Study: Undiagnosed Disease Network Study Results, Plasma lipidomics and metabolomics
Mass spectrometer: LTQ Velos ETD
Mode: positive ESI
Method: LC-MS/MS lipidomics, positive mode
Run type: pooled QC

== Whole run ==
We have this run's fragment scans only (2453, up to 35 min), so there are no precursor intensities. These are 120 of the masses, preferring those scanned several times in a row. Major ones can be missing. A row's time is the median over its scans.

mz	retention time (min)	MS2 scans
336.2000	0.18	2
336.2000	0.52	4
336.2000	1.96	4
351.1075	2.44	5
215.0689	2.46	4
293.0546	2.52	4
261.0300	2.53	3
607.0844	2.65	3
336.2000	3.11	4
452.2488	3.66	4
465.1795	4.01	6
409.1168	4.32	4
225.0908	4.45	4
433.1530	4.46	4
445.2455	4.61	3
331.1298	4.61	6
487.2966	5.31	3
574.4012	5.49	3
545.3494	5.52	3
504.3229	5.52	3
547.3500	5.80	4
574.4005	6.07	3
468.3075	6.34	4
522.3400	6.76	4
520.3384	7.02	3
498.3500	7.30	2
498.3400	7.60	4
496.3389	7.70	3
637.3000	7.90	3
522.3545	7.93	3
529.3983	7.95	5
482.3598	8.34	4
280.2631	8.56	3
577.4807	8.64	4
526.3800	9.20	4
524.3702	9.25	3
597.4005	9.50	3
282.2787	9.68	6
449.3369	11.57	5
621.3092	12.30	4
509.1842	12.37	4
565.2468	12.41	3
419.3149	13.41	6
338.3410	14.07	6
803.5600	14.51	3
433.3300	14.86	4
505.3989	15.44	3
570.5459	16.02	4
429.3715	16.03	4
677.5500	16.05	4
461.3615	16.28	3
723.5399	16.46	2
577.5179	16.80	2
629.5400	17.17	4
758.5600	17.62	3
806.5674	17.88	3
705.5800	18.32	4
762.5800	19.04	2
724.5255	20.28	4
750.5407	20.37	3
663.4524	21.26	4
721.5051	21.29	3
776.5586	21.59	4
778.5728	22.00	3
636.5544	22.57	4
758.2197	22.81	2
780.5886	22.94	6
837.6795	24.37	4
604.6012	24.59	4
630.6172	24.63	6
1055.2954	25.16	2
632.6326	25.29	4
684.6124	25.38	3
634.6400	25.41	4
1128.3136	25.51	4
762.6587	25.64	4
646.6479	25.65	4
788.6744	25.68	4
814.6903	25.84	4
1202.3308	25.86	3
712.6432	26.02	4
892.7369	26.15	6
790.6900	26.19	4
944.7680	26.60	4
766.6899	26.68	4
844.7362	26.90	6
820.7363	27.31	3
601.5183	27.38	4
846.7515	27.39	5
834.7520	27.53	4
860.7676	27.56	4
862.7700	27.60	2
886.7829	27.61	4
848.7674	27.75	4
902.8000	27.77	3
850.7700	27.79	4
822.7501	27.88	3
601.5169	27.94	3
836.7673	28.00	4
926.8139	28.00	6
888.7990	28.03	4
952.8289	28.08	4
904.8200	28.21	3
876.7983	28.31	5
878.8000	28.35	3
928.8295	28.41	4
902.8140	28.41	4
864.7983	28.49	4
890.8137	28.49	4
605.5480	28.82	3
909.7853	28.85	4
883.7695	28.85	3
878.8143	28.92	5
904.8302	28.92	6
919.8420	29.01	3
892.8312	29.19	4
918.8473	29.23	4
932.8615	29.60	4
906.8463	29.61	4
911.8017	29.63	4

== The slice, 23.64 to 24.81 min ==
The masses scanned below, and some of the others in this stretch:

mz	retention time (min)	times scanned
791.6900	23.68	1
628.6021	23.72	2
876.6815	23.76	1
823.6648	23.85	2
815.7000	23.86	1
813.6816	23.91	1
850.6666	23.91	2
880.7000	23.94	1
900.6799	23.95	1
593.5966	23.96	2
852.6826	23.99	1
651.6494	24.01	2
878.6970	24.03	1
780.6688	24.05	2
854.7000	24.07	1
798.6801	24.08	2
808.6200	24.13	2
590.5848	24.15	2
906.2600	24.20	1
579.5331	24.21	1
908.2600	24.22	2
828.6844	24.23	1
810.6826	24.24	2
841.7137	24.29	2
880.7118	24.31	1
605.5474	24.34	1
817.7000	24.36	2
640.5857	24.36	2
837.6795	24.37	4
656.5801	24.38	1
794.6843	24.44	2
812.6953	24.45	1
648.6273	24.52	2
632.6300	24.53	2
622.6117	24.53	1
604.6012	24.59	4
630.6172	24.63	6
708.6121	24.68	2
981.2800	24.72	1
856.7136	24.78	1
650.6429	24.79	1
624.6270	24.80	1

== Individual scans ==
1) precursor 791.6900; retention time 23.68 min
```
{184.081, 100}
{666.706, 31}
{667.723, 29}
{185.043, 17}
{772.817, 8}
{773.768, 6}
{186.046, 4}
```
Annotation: Ion formula probably C45H94N2O6P+. What was isolated is the M+2 isotope of that ion.

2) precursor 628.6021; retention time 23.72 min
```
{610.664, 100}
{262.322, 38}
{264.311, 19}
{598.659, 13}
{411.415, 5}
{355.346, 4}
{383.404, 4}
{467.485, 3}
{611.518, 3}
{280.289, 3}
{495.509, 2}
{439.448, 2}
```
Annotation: The ion is C42H78NO2+. This scan alone may not settle the call. Some main peaks are unassigned, so the spectrum may be mixed.

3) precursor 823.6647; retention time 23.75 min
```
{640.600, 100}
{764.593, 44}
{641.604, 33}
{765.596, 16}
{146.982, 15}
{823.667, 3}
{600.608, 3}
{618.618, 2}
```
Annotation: Ion C46H93N2NaO6P+, likely [M+Na]+ of C46H93N2O6P; structure open. (p = 0.90).
Peak assignments:
  146.982: C2H5NaO4P+
  764.593: C43H84NNaO6P+ (C3H9N lost)
  823.667: C46H93N2NaO6P+ (precursor)

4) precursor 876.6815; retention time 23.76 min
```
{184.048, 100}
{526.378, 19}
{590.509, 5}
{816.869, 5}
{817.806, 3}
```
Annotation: Ion formula probably C52H95NO7P+. This scan alone may not settle the call.

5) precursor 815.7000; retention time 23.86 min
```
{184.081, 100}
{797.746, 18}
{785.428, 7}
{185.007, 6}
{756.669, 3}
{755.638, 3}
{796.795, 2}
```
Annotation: Ion formula probably C47H96N2O6P+. This scan alone may not settle the call.

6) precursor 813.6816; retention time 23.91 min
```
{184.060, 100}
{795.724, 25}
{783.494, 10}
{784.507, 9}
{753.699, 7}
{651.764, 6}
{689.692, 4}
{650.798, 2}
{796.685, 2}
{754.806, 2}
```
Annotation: Ion formula probably C47H94N2O6P+.

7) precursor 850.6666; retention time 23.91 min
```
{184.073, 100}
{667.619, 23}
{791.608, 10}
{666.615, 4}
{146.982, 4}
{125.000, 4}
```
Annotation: [M+H]+ of PC O-42:5, C50H92NO7P. (p = 0.95).
Peak assignments:
  184.073: C5H15NO4P+
  667.619: C49H79+

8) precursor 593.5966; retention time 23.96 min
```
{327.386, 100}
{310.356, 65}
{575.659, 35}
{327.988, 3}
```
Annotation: Ion formula probably C38H77N2O2+. This scan alone may not settle the call. Some main peaks are unassigned, so the spectrum may be mixed.

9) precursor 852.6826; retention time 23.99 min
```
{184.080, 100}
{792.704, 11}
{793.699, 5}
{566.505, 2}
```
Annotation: Ion formula probably C50H95NO7P+.

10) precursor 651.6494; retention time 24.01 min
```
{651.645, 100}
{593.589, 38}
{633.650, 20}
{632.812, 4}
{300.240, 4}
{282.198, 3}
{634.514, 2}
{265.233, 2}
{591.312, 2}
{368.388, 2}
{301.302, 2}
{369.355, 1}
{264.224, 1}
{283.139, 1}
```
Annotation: Likely inorganic or metal-containing ion. This scan alone may not settle the call. (p = 0.78)

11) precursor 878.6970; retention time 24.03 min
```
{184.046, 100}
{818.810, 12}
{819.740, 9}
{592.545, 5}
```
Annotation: Ion formula probably C52H97NO7P+. This scan alone may not settle the call.

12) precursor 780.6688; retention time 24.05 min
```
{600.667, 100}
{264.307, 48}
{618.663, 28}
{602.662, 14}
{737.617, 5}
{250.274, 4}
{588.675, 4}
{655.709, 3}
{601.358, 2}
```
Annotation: The ion is C47H90NO7+. This scan alone may not settle the call.

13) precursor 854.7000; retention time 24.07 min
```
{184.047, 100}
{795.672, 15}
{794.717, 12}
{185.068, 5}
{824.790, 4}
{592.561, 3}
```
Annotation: Ion formula probably C50H97NO7P+. This scan alone may not settle the call.

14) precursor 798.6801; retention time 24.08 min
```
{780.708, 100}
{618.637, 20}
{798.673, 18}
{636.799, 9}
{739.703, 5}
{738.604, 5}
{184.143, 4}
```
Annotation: The ion is C47H92NO8+. This scan alone may not settle the call. Some main peaks are unassigned, so the spectrum may be mixed.

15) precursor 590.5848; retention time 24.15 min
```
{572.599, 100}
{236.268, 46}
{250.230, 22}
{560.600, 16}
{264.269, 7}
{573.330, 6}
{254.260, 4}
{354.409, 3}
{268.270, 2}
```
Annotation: Ion formula probably C39H76NO2+. Some main peaks are unassigned, so the spectrum may be mixed.

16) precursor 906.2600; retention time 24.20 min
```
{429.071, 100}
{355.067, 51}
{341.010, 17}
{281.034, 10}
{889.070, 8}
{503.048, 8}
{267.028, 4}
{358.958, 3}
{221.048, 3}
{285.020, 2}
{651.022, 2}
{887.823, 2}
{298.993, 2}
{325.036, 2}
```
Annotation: Likely siloxane background ion. This scan alone may not settle the call. (p = 0.93)

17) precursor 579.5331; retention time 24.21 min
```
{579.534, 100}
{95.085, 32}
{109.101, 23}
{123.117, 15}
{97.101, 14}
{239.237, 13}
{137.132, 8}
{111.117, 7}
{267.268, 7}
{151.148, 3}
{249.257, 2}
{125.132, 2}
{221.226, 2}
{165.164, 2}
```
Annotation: Ion formula probably C37H71O4+.
Peak assignments:
  95.085: C7H11+
  97.101: C7H13+
  109.101: C8H13+
  111.117: C8H15+
  123.117: C9H15+
  125.132: C9H17+
  137.132: C10H17+
  151.148: C11H19+
  165.164: C12H21+
  221.226: C16H29+
  239.237: C16H31O+
  249.257: C18H33+
  267.268: C18H35O+
  579.534: C37H71O4+ (precursor)

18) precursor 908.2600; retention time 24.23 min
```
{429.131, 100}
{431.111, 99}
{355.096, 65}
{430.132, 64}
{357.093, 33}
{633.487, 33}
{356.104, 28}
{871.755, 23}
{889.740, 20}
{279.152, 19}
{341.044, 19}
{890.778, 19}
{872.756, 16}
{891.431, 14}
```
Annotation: Likely siloxane background ion. This scan alone may not settle the call. (p = 0.93)

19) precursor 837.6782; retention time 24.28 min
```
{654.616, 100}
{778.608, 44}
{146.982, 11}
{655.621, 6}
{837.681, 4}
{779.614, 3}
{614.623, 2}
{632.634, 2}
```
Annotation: Likely the lipid SM 42:1;O2 (C47H95N2O6P, [M+Na]+). (p = 0.83).
Peak assignments:
  146.982: C2H5NaO4P+
  778.608: C44H86NNaO6P+ (C3H9N lost)
  837.681: C47H95N2NaO6P+ (precursor)

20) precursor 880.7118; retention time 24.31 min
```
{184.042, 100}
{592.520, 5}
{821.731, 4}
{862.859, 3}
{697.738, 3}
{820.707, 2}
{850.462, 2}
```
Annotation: Ion formula probably C52H99NO7P+.

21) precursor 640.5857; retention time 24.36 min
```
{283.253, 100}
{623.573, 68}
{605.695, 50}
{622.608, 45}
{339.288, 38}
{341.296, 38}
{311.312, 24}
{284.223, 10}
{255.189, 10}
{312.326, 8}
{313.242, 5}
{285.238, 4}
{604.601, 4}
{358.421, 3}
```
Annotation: Ion formula probably C39H78NO5+.

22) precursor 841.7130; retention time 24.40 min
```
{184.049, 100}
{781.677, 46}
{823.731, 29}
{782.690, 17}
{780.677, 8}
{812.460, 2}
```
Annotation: Likely the lipid SM 44:2;O2 (C49H97N2O6P, [M+H]+). This scan alone may not settle the call. (p = 0.74)

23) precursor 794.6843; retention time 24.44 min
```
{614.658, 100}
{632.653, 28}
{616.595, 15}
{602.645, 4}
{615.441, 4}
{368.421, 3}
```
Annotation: Likely the lipid HexCer 42:1;O2 (C48H93NO8, [M+H-H2O]+). This scan alone may not settle the call. (p = 0.79).
Peak assignments:
  614.658: C43H84N+
  616.595: C45H76+•

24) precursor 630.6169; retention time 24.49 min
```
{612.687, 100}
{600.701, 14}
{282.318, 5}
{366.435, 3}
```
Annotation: Likely inorganic or metal-containing ion. (p = 0.80)

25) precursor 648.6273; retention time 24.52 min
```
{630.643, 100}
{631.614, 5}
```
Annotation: Ion formula probably C42H82NO3+. This scan alone may not settle the call. Some main peaks are unassigned, so the spectrum may be mixed.

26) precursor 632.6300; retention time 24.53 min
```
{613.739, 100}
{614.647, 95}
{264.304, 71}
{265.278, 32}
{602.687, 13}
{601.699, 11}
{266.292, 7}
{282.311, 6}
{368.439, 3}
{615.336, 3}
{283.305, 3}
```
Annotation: Likely inorganic or metal-containing ion. (p = 0.80)

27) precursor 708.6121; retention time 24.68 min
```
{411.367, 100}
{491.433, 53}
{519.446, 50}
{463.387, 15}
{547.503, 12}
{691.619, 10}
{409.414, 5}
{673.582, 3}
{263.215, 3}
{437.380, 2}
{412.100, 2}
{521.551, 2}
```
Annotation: The ion is C43H82NO6+. This scan alone may not settle the call.

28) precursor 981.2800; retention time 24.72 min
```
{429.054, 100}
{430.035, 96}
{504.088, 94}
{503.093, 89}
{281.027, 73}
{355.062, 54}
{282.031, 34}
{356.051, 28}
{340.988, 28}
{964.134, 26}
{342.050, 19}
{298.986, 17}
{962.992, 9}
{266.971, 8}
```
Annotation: Likely siloxane background ion. This scan alone may not settle the call. (p = 0.89)

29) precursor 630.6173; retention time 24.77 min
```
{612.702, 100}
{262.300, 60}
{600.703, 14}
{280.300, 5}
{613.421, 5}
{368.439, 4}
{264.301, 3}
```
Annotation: The ion is C42H80NO2+. This scan alone may not settle the call. Some main peaks are unassigned, so the spectrum may be mixed.

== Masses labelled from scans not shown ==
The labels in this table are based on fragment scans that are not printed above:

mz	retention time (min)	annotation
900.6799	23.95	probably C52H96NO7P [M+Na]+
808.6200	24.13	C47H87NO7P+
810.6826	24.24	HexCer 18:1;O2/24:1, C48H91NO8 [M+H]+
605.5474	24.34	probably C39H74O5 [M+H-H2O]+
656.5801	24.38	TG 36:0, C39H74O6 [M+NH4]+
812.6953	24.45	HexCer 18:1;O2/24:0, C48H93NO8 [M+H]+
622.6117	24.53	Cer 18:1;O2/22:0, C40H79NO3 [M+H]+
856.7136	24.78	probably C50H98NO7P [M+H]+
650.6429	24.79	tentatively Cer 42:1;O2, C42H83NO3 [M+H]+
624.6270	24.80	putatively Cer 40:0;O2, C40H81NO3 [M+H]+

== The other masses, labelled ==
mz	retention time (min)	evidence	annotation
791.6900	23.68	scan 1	perhaps an isotope peak of C45H94N2O6P+
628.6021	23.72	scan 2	probably C42H78NO2+ (the spectrum may be mixed)
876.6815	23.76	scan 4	tentatively C52H95NO7P+
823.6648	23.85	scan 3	probably C46H93N2O6P [M+Na]+
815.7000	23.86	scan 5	tentatively C47H96N2O6P+
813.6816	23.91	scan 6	tentatively C47H94N2O6P+
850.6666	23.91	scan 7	PC O-42:5, C50H92NO7P [M+H]+
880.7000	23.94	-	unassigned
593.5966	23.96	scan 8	tentatively C38H77N2O2+ (the spectrum may be mixed)
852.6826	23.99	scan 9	tentatively C50H95NO7P+
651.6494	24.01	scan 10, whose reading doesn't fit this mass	unassigned
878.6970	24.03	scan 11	tentatively C52H97NO7P+
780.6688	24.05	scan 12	probably C47H90NO7+
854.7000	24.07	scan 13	tentatively C50H97NO7P+
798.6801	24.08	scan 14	probably C47H92NO8+ (the spectrum may be mixed)
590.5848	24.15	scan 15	tentatively C39H76NO2+ (the spectrum may be mixed)
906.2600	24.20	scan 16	probably a siloxane background ion
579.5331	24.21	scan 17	tentatively C37H71O4+
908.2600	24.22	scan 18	probably a siloxane background ion
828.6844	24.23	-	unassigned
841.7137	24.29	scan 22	likely SM 44:2;O2, C49H97N2O6P [M+H]+
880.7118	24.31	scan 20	tentatively C52H99NO7P+
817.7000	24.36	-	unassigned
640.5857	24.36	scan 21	tentatively C39H78NO5+
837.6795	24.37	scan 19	likely SM 42:1;O2, C47H95N2O6P [M+Na]+
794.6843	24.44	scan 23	likely HexCer 42:1;O2, C48H93NO8 [M+H-H2O]+
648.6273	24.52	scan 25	tentatively C42H82NO3+ (the spectrum may be mixed)
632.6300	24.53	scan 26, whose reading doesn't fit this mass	unassigned
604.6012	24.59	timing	probably [M+H-H2O]+ of the molecule that gives 622.6117 (Cer 18:1;O2/22:0)
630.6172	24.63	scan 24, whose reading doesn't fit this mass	unassigned
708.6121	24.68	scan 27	probably C43H82NO6+
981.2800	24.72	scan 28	probably a siloxane background ion

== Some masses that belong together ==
- At 24.53 min, 2 masses probably come from one molecule, Cer 18:1;O2/22:0 (C40H79NO3): 622.6117 [M+H]+ and 604.6012 [M+H-H2O]+.